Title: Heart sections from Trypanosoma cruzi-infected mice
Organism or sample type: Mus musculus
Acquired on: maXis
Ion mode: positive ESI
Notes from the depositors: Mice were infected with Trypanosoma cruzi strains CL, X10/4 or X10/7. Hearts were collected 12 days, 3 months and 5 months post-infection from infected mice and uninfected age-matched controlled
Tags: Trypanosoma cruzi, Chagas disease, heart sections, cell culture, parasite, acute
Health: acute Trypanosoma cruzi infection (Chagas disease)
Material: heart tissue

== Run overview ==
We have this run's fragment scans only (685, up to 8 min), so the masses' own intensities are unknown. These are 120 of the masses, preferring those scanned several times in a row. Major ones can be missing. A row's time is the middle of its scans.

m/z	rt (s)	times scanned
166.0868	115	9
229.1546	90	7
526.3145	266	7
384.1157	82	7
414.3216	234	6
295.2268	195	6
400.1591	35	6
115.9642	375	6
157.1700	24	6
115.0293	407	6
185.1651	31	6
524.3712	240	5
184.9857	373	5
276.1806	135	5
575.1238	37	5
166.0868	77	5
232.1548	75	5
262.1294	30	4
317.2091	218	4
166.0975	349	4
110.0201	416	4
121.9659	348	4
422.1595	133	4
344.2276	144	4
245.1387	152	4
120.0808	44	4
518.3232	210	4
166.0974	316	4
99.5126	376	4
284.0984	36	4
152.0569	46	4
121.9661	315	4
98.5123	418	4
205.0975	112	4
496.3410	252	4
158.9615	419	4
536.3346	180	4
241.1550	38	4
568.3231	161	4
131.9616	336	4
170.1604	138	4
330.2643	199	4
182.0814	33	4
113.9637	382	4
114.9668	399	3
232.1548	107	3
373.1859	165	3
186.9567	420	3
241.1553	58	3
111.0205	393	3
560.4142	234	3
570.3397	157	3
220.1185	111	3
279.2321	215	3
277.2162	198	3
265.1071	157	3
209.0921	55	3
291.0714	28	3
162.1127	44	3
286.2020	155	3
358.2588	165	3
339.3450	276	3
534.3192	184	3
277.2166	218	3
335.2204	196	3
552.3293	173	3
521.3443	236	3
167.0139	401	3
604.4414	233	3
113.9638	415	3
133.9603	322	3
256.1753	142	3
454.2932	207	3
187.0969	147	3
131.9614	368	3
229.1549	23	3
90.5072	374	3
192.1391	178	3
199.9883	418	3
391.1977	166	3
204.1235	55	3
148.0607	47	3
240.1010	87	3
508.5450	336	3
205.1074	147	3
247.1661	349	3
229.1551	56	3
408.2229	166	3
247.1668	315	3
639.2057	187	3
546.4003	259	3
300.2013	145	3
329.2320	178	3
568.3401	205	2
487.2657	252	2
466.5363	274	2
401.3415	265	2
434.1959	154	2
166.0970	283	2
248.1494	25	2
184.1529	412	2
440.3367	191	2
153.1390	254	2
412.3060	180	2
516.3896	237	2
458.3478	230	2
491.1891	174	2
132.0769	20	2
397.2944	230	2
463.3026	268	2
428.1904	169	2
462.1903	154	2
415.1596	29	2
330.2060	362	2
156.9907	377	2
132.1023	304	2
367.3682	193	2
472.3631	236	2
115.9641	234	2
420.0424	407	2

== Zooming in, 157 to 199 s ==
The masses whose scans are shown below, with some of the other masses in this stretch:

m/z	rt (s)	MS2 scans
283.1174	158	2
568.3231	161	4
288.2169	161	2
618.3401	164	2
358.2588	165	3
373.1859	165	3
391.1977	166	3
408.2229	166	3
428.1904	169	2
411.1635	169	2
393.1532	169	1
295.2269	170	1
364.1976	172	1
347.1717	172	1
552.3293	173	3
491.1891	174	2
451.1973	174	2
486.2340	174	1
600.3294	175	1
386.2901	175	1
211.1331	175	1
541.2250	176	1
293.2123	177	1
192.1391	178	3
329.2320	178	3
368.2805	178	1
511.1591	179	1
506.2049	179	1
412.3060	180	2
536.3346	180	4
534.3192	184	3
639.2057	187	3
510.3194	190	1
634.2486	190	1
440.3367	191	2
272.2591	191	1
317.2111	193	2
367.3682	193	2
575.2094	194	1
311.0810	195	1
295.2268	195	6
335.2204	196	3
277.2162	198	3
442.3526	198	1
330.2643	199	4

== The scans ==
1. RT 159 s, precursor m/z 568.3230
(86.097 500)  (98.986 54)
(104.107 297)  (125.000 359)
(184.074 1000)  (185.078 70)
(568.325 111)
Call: A weak lead: PC 18:1;O2, C26H50NO10P, [M+H]+.
Assigned peaks:
86.097 = C5H12N+
98.986 = H4O4P+
104.107 = C5H14NO+
125.000 = C2H6O4P+
568.325 = C26H51NO10P+ (precursor)

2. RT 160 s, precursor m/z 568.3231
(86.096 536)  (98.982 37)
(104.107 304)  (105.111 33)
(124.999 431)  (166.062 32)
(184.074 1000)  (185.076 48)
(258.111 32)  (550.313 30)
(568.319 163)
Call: A weak lead: PC 18:1;O2, C26H50NO10P, [M+H]+.
Assigned peaks:
86.096 = C5H12N+
104.107 = C5H14NO+
124.999 = C2H6O4P+
568.319 = C26H51NO10P+ (precursor)

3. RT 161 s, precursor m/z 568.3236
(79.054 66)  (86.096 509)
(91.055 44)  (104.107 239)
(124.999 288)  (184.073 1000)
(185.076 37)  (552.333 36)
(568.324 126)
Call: A weak lead: PC 18:1;O2, C26H50NO10P, [M+H]+.
Assigned peaks:
79.054 = C6H7+
86.096 = C5H12N+
91.055 = C7H7+
104.107 = C5H14NO+
124.999 = C2H6O4P+
568.324 = C26H51NO10P+ (precursor)

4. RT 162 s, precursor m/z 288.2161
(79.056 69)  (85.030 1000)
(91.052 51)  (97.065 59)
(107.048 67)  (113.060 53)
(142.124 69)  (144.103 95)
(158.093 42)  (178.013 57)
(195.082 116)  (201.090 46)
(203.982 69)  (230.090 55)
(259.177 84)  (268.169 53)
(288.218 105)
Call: The ion is C15H30NO4+.
Assigned peaks:
85.030 = C4H5O2+
91.052 = C7H7+
97.065 = C6H9O+
107.048 = C7H7O+
113.060 = C6H9O2+
142.124 = C8H16NO+
144.103 = C7H14NO2+
288.218 = C15H30NO4+ (precursor)

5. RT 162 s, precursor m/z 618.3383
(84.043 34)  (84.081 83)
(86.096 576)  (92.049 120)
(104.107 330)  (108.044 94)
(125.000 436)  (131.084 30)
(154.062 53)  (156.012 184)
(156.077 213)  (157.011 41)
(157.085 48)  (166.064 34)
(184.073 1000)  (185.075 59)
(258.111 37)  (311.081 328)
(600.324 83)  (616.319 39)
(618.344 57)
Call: A weak lead: PC 22:4;O2, C30H52NO10P, [M+H]+.
Assigned peaks:
84.081 = C5H10N+
86.096 = C5H12N+
92.049 = C6H6N+
104.107 = C5H14NO+
108.044 = C6H6NO+
125.000 = C2H6O4P+
154.062 = C4H13NO3P+
156.077 = C4H15NO3P+
157.011 = C6H5O5+
157.085 = C8H13O3+
184.073 = C5H15NO4P+
311.081 = C18H16O3P+
600.324 = C30H51NO9P+ (loss of H2O)
618.344 = C30H53NO10P+ (precursor)

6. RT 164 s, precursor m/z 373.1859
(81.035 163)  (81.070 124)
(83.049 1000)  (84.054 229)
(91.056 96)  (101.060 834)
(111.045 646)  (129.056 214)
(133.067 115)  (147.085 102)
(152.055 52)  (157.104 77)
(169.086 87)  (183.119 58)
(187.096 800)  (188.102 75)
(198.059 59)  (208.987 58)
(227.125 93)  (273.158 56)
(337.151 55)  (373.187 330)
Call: The ion is C18H29O8+. Another ion of the same compound would help confirm this.
Assigned peaks:
81.035 = C5H5O+
81.070 = C6H9+
83.049 = C5H7O+
101.060 = C5H9O2+
111.045 = C6H7O2+
129.056 = C6H9O3+
169.086 = C9H13O3+
187.096 = C9H15O4+
227.125 = C12H19O4+
373.187 = C18H29O8+ (precursor)

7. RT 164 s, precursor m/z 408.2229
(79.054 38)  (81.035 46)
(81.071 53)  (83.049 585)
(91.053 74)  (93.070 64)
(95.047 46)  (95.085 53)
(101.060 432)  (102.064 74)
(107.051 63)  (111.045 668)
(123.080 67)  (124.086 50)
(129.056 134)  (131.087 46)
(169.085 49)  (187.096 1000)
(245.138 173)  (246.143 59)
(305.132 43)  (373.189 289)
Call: C18H34NO9+; most likely C18H30O9 as [M+NH4]+. No structure assigned. Class: Carboxylic acids and derivatives.
Assigned peaks:
81.071 = C6H9+
83.049 = C5H7O+
91.053 = C7H7+
93.070 = C7H9+
95.085 = C7H11+
101.060 = C5H9O2+
111.045 = C6H7O2+
123.080 = C8H11O+
129.056 = C6H9O3+
169.085 = C9H13O3+
187.096 = C9H15O4+
245.138 = C12H21O5+
Possible structures for C18H30O9 [M+NH4]+ (probability):
0.19 CC(COC(=O)CCCCC(=O)O)OCC(C)OC(=O)CCCCC(=O)O
0.08 CC(COCC(C)OC(=O)CCCCC(=O)O)OC(=O)CCCCC(=O)O (in silico)
0.73 other

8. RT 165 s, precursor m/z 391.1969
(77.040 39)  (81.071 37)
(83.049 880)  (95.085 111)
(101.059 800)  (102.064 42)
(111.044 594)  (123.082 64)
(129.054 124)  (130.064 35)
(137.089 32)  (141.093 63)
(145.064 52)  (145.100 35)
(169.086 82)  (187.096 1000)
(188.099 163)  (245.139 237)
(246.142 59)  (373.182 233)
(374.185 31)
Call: Elutes with scan 7, and the two masses fit one molecule, C18H30O9, as [M+NH4]+ there and [M+H]+ here. So this ion is probably C18H31O9+.
Assigned peaks:
83.049 = C5H7O+
95.085 = C7H11+
101.059 = C5H9O2+
111.044 = C6H7O2+
129.054 = C6H9O3+
145.064 = C10H9O+
169.086 = C9H13O3+
187.096 = C9H15O4+
245.139 = C12H21O5+
373.182 = C18H29O8+ (loss of H2O)
Possible structures for C18H30O9 [M+H]+ (probability):
0.17 CC(COC(=O)CCCCC(=O)O)OCC(C)OC(=O)CCCCC(=O)O
0.06 O=C(O)CCCCC(=O)OCCCOCCCOC(=O)CCCCC(=O)O (in silico)
0.03 CC(COCC(C)OC(=O)CCCCC(=O)O)OC(=O)CCCCC(=O)O (in silico)
0.74 other

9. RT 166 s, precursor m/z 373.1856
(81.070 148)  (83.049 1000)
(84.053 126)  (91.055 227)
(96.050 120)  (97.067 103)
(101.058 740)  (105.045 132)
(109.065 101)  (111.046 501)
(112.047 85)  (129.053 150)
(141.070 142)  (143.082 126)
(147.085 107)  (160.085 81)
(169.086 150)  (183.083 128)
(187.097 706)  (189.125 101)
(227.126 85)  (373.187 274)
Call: Comes out with scan 7, and the two masses fit one molecule, C18H30O9, as [M+NH4]+ there and [M+H-H2O]+ here. That would make the ion C18H29O8+.
Assigned peaks:
81.070 = C6H9+
83.049 = C5H7O+
91.055 = C7H7+
101.058 = C5H9O2+
109.065 = C7H9O+
129.053 = C6H9O3+
141.070 = C11H9+
169.086 = C9H13O3+
187.097 = C9H15O4+
189.125 = C13H17O+
227.126 = C12H19O4+
373.187 = C18H29O8+ (precursor)

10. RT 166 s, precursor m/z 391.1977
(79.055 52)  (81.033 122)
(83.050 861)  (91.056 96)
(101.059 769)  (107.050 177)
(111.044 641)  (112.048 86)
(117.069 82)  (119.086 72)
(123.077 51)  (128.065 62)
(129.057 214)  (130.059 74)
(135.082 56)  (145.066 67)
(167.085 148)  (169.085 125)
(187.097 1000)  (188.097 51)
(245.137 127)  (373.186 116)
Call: Elutes with scan 7, and together they fit one molecule, C18H30O9, as [M+NH4]+ there and [M+H]+ here. The ion is then C18H31O9+.
Assigned peaks:
79.055 = C6H7+
81.033 = C5H5O+
83.050 = C5H7O+
91.056 = C7H7+
101.059 = C5H9O2+
107.050 = C7H7O+
111.044 = C6H7O2+
117.069 = C9H9+
119.086 = C9H11+
167.085 = C13H11+
169.085 = C9H13O3+
187.097 = C9H15O4+
245.137 = C12H21O5+
373.186 = C18H29O8+ (loss of H2O)

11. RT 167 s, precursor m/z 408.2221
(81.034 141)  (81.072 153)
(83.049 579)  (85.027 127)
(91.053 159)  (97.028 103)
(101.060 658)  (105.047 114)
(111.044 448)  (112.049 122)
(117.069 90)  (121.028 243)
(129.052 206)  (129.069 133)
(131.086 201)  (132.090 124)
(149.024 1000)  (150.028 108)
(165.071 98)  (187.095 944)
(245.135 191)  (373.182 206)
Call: C18H34NO9+; most likely C18H30O9 as [M+NH4]+. No structure assigned. Class: Carboxylic acids and derivatives. This scan alone may not settle the call.
Assigned peaks:
81.034 = C5H5O+
83.049 = C5H7O+
85.027 = C4H5O2+
91.053 = C7H7+
97.028 = C5H5O2+
101.060 = C5H9O2+
111.044 = C6H7O2+
117.069 = C9H9+
121.028 = C7H5O2+
129.069 = C10H9+
131.086 = C10H11+
149.024 = C8H5O3+
165.071 = C13H9+
187.095 = C9H15O4+
245.135 = C12H21O5+
373.182 = C18H29O8+ (loss of H2O + NH3)
Possible structures for C18H30O9 [M+NH4]+ (probability):
0.17 CC(COC(=O)CCCCC(=O)O)OCC(C)OC(=O)CCCCC(=O)O
0.07 CC(COCC(C)OC(=O)CCCCC(=O)O)OC(=O)CCCCC(=O)O (in silico)
0.76 other

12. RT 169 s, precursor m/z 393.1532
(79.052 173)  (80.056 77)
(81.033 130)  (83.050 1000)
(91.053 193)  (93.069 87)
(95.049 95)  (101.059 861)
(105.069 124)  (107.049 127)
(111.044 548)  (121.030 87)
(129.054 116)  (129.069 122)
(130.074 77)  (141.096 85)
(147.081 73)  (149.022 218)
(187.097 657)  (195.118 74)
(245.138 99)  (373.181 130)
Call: Candidate ion formulas, none certain: C18H26NaO8+ 0.14.

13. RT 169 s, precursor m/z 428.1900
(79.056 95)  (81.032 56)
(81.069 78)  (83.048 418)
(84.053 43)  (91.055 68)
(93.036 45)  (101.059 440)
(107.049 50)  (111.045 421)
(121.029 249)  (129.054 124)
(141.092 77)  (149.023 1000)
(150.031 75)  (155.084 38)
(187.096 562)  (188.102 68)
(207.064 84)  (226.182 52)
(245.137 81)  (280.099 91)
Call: Fragments with one fitting formula: 141.092 C8H13O2+, 91.055 C7H7+.

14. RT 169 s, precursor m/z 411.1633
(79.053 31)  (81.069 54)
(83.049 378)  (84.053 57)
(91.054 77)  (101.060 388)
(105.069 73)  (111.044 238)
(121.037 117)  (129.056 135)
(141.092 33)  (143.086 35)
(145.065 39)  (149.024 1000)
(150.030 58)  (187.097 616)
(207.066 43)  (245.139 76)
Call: Candidate ion formulas, none certain: C20H27O9+ 0.27.

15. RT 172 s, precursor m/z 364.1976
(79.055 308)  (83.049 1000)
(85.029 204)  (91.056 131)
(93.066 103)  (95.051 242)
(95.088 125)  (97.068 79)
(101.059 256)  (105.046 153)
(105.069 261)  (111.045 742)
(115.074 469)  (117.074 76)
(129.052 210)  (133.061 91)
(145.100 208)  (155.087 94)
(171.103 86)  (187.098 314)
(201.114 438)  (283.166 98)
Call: Fragments with one fitting formula: 85.029 C4H5O2+, 79.055 C6H7+.

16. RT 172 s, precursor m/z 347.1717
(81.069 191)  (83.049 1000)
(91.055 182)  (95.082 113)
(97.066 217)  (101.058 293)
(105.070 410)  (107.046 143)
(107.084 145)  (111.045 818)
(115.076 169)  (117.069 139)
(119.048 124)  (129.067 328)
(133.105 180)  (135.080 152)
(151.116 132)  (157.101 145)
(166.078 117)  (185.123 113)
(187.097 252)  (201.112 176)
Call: Mass differences fit C6H10O4 to 201.112. Fragments with one fitting formula: 105.070 C8H9+, 91.055 C7H7+. Often a marker: 91.055 (benzyl or tropylium); isomers are possible. Candidate ion formulas, none certain: C17H23N4O4+ 0.18.

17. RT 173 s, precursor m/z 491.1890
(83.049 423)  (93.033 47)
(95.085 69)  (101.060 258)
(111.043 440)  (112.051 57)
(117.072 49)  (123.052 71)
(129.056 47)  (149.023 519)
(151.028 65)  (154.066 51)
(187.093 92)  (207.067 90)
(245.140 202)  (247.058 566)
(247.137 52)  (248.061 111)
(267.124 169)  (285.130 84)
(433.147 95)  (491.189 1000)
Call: Tentatively CC(O)COC(=O)CCCCC(=O)OC(C)COC(=O)c1ccccc1C(=O)OC(C)CO or a related isomer (C23H32O10, [M+Na]+). Another ion of the same compound would help confirm this.
Assigned peaks:
83.049 = C5H7O+
93.033 = C6H5O+
95.085 = C7H11+
101.060 = C5H9O2+
111.043 = C6H7O2+
129.056 = C6H9O3+
149.023 = C8H5O3+
187.093 = C7H16NaO4+
207.067 = C11H11O4+
245.140 = C12H21O5+
267.124 = C14H19O5+
491.189 = C23H32NaO10+ (precursor)

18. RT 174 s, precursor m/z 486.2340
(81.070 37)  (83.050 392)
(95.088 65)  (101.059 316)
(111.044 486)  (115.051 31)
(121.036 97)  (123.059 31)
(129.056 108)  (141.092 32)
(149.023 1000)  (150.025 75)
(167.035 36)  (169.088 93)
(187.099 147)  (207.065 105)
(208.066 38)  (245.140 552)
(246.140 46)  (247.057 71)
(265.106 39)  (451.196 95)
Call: Appears at about the same time as scan 17, and together they fit one molecule, C23H32O10, as [M+Na]+ there and [M+NH4]+ here. The ion is then C23H36NO10+.
Assigned peaks:
83.050 = C5H7O+
101.059 = C5H9O2+
111.044 = C6H7O2+
129.056 = C6H9O3+
149.023 = C8H5O3+
207.065 = C11H11O4+
247.057 = C13H11O5+
451.196 = C23H31O9+ (loss of H2O + NH3)

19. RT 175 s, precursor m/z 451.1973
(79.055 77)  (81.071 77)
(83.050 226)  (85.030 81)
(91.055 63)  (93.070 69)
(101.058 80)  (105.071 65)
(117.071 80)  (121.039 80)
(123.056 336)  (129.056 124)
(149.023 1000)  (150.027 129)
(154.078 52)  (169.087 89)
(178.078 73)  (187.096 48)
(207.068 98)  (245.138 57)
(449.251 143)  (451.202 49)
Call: Comes out with scan 17, and together they fit one molecule, C23H32O10, as [M+Na]+ there and [M+H-H2O]+ here. Without that clue: Fragments with one fitting formula: 93.070 C7H9+, 83.050 C5H7O+, 81.071 C6H9+, 79.055 C6H7+.

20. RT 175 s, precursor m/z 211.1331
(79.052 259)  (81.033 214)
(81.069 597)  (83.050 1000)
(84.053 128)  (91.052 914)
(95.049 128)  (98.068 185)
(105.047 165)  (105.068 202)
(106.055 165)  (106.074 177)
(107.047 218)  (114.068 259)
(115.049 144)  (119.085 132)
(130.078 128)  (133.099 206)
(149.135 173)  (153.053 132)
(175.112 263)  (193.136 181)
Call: The ion is C12H19O3+.
Assigned peaks:
81.033 = C5H5O+
81.069 = C6H9+
83.050 = C5H7O+
91.052 = C7H7+
95.049 = C6H7O+
105.068 = C8H9+
119.085 = C9H11+ (loss of C3H8O3)
153.053 = C8H9O3+ (loss of C4H10)
175.112 = C12H15O+ (loss of 2 H2O)

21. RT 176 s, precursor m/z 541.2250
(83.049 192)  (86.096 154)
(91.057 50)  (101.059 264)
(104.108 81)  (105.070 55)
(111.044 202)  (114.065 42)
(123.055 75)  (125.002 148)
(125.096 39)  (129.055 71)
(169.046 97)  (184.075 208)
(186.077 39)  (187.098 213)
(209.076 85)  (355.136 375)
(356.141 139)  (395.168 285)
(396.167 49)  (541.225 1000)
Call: Mass differences fit C6H10O4 to 395.168. Fragments with one fitting formula: 105.070 C8H9+, 104.108 C5H14NO+, 86.096 C5H12N+. Often a marker: 104.108 (choline); isomers are possible.

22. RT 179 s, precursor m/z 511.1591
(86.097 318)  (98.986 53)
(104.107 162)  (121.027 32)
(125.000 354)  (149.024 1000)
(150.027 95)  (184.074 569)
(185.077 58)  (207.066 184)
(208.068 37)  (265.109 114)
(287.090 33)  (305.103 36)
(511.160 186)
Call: Fragments with one fitting formula: 104.107 C5H14NO+, 86.097 C5H12N+. Often a marker: 104.107 (choline); isomers are possible.

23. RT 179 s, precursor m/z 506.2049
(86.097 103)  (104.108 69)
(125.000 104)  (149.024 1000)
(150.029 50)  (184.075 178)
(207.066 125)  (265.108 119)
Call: Fragments with one fitting formula: 104.108 C5H14NO+, 86.097 C5H12N+.

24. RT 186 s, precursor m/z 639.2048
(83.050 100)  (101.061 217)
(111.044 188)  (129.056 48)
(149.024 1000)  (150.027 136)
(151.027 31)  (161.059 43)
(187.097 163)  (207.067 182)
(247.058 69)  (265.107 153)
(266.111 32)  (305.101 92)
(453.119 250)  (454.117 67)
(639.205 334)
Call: Fragments with one fitting formula: 101.061 C5H9O2+. Candidate ion formulas, none certain: C28H35N2O15+ 0.14.

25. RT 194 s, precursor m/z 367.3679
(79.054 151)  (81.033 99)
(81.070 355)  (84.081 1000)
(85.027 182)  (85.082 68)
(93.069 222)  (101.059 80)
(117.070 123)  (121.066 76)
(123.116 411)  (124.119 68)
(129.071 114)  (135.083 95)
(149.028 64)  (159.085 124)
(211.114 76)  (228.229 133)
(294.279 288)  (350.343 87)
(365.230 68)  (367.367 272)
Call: Best ion formula, uncertain: C23H47N2O+.
Assigned peaks:
79.054 = C6H7+
81.033 = C5H5O+
81.070 = C6H9+
84.081 = C5H10N+
93.069 = C7H9+
117.070 = C9H9+
121.066 = C8H9O+
123.116 = C9H15+
294.279 = C19H36NO+ (loss of C4H11N)
350.343 = C23H44NO+ (loss of NH3)
367.367 = C23H47N2O+ (precursor)

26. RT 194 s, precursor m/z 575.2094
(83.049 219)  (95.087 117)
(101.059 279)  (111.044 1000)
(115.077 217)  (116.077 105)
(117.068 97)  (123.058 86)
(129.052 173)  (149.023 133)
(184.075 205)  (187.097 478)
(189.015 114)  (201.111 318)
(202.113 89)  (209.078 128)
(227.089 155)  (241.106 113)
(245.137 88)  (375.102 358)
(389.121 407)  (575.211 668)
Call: C27H36NaO12+; most likely C27H36O12 as [M+Na]+. No structure assigned.
Assigned peaks:
83.049 = C5H7O+
101.059 = C5H9O2+
111.044 = C6H7O2+
115.077 = C6H11O2+
129.052 = C4H10NaO3+
149.023 = C8H5O3+
187.097 = C9H15O4+
189.015 = C8H6NaO4+
209.078 = C9H14NaO4+
375.102 = C17H20NaO8+
575.211 = C27H36NaO12+ (precursor)

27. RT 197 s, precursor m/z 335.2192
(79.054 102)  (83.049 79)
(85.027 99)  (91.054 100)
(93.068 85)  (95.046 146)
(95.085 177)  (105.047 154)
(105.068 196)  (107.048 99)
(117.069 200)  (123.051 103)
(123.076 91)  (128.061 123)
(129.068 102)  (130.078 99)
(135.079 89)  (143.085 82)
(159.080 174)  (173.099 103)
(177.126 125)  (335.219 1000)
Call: C18H32NaO4+; most likely C18H32O4 as [M+Na]+. No structure assigned. Another ion of the same compound would help confirm this.
Assigned peaks:
79.054 = C6H7+
83.049 = C5H7O+
91.054 = C7H7+
95.046 = C4H8NaO+
95.085 = C7H11+
107.048 = C7H7O+
117.069 = C9H9+
123.076 = C6H12NaO+
135.079 = C9H11O+
143.085 = C11H11+
159.080 = C11H11O+
335.219 = C18H32NaO4+ (precursor)

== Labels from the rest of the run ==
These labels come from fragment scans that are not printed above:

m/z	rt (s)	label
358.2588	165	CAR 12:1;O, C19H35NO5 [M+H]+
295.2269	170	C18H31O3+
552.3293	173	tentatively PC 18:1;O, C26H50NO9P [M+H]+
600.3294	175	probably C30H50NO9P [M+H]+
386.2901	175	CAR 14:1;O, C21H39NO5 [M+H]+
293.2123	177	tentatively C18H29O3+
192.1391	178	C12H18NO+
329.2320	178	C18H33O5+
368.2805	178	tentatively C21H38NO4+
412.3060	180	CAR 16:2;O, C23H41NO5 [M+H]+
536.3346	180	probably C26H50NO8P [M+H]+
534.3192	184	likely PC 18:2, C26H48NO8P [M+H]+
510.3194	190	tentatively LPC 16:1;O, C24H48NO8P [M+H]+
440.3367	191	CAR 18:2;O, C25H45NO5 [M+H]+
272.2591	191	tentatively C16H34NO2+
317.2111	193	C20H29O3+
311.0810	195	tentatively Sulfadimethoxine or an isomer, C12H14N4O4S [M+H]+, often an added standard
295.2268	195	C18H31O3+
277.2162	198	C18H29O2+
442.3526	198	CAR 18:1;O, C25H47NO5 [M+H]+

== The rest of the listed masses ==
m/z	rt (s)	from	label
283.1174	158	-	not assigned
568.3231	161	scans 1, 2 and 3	tentatively PC 18:1;O2, C26H50NO10P [M+H]+
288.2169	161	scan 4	C15H30NO4+
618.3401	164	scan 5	tentatively PC 22:4;O2, C30H52NO10P [M+H]+
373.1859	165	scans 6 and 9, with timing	probably [M+H-H2O]+ of the molecule that gives 391.1977 (C18H30O9)
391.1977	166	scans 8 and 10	probably C18H30O9 [M+H]+
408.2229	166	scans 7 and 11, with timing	probably [M+NH4]+ of the molecule that gives 391.1977 (C18H30O9)
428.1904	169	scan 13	not assigned
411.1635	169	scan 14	not assigned
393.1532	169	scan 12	not assigned
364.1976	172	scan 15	not assigned
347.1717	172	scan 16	not assigned
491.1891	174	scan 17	tentatively CC(O)COC(=O)CCCCC(=O)OC(C)COC(=O)c1ccccc1C(=O)OC(C)CO or an isomer, C23H32O10 [M+Na]+, usually a lab contaminant
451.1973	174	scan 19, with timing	probably [M+H-H2O]+ of the molecule that gives 491.1891 (C23H32O10), usually a lab contaminant
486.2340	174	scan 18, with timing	probably [M+NH4]+ of the molecule that gives 491.1891 (C23H32O10), usually a lab contaminant
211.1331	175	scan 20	C12H19O3+
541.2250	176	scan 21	not assigned
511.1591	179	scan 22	not assigned
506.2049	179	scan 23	not assigned
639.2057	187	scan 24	not assigned
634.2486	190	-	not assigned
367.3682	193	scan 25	tentatively C23H47N2O+
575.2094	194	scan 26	probably C27H36O12 [M+Na]+
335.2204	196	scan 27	probably C18H32O4 [M+Na]+
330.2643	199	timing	probably [M+NH4]+ of the molecule that gives 335.2204 (C18H32O4)

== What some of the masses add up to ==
- At 166 s, 3 masses probably come from one molecule, C18H30O9: 391.1977 [M+H]+, 408.2229 [M+NH4]+ and 373.1859 [M+H-H2O]+.
- At 174 s, 3 masses probably come from one molecule, tentatively CC(O)COC(=O)CCCCC(=O)OC(C)COC(=O)c1ccccc1C(=O)OC(C)CO or an isomer (C23H32O10), usually a lab contaminant: 491.1891 [M+Na]+, 486.2340 [M+NH4]+ and 451.1973 [M+H-H2O]+.
- At 196 s, 2 masses probably come from one molecule, C18H32O4: 335.2204 [M+Na]+ and 330.2643 [M+NH4]+.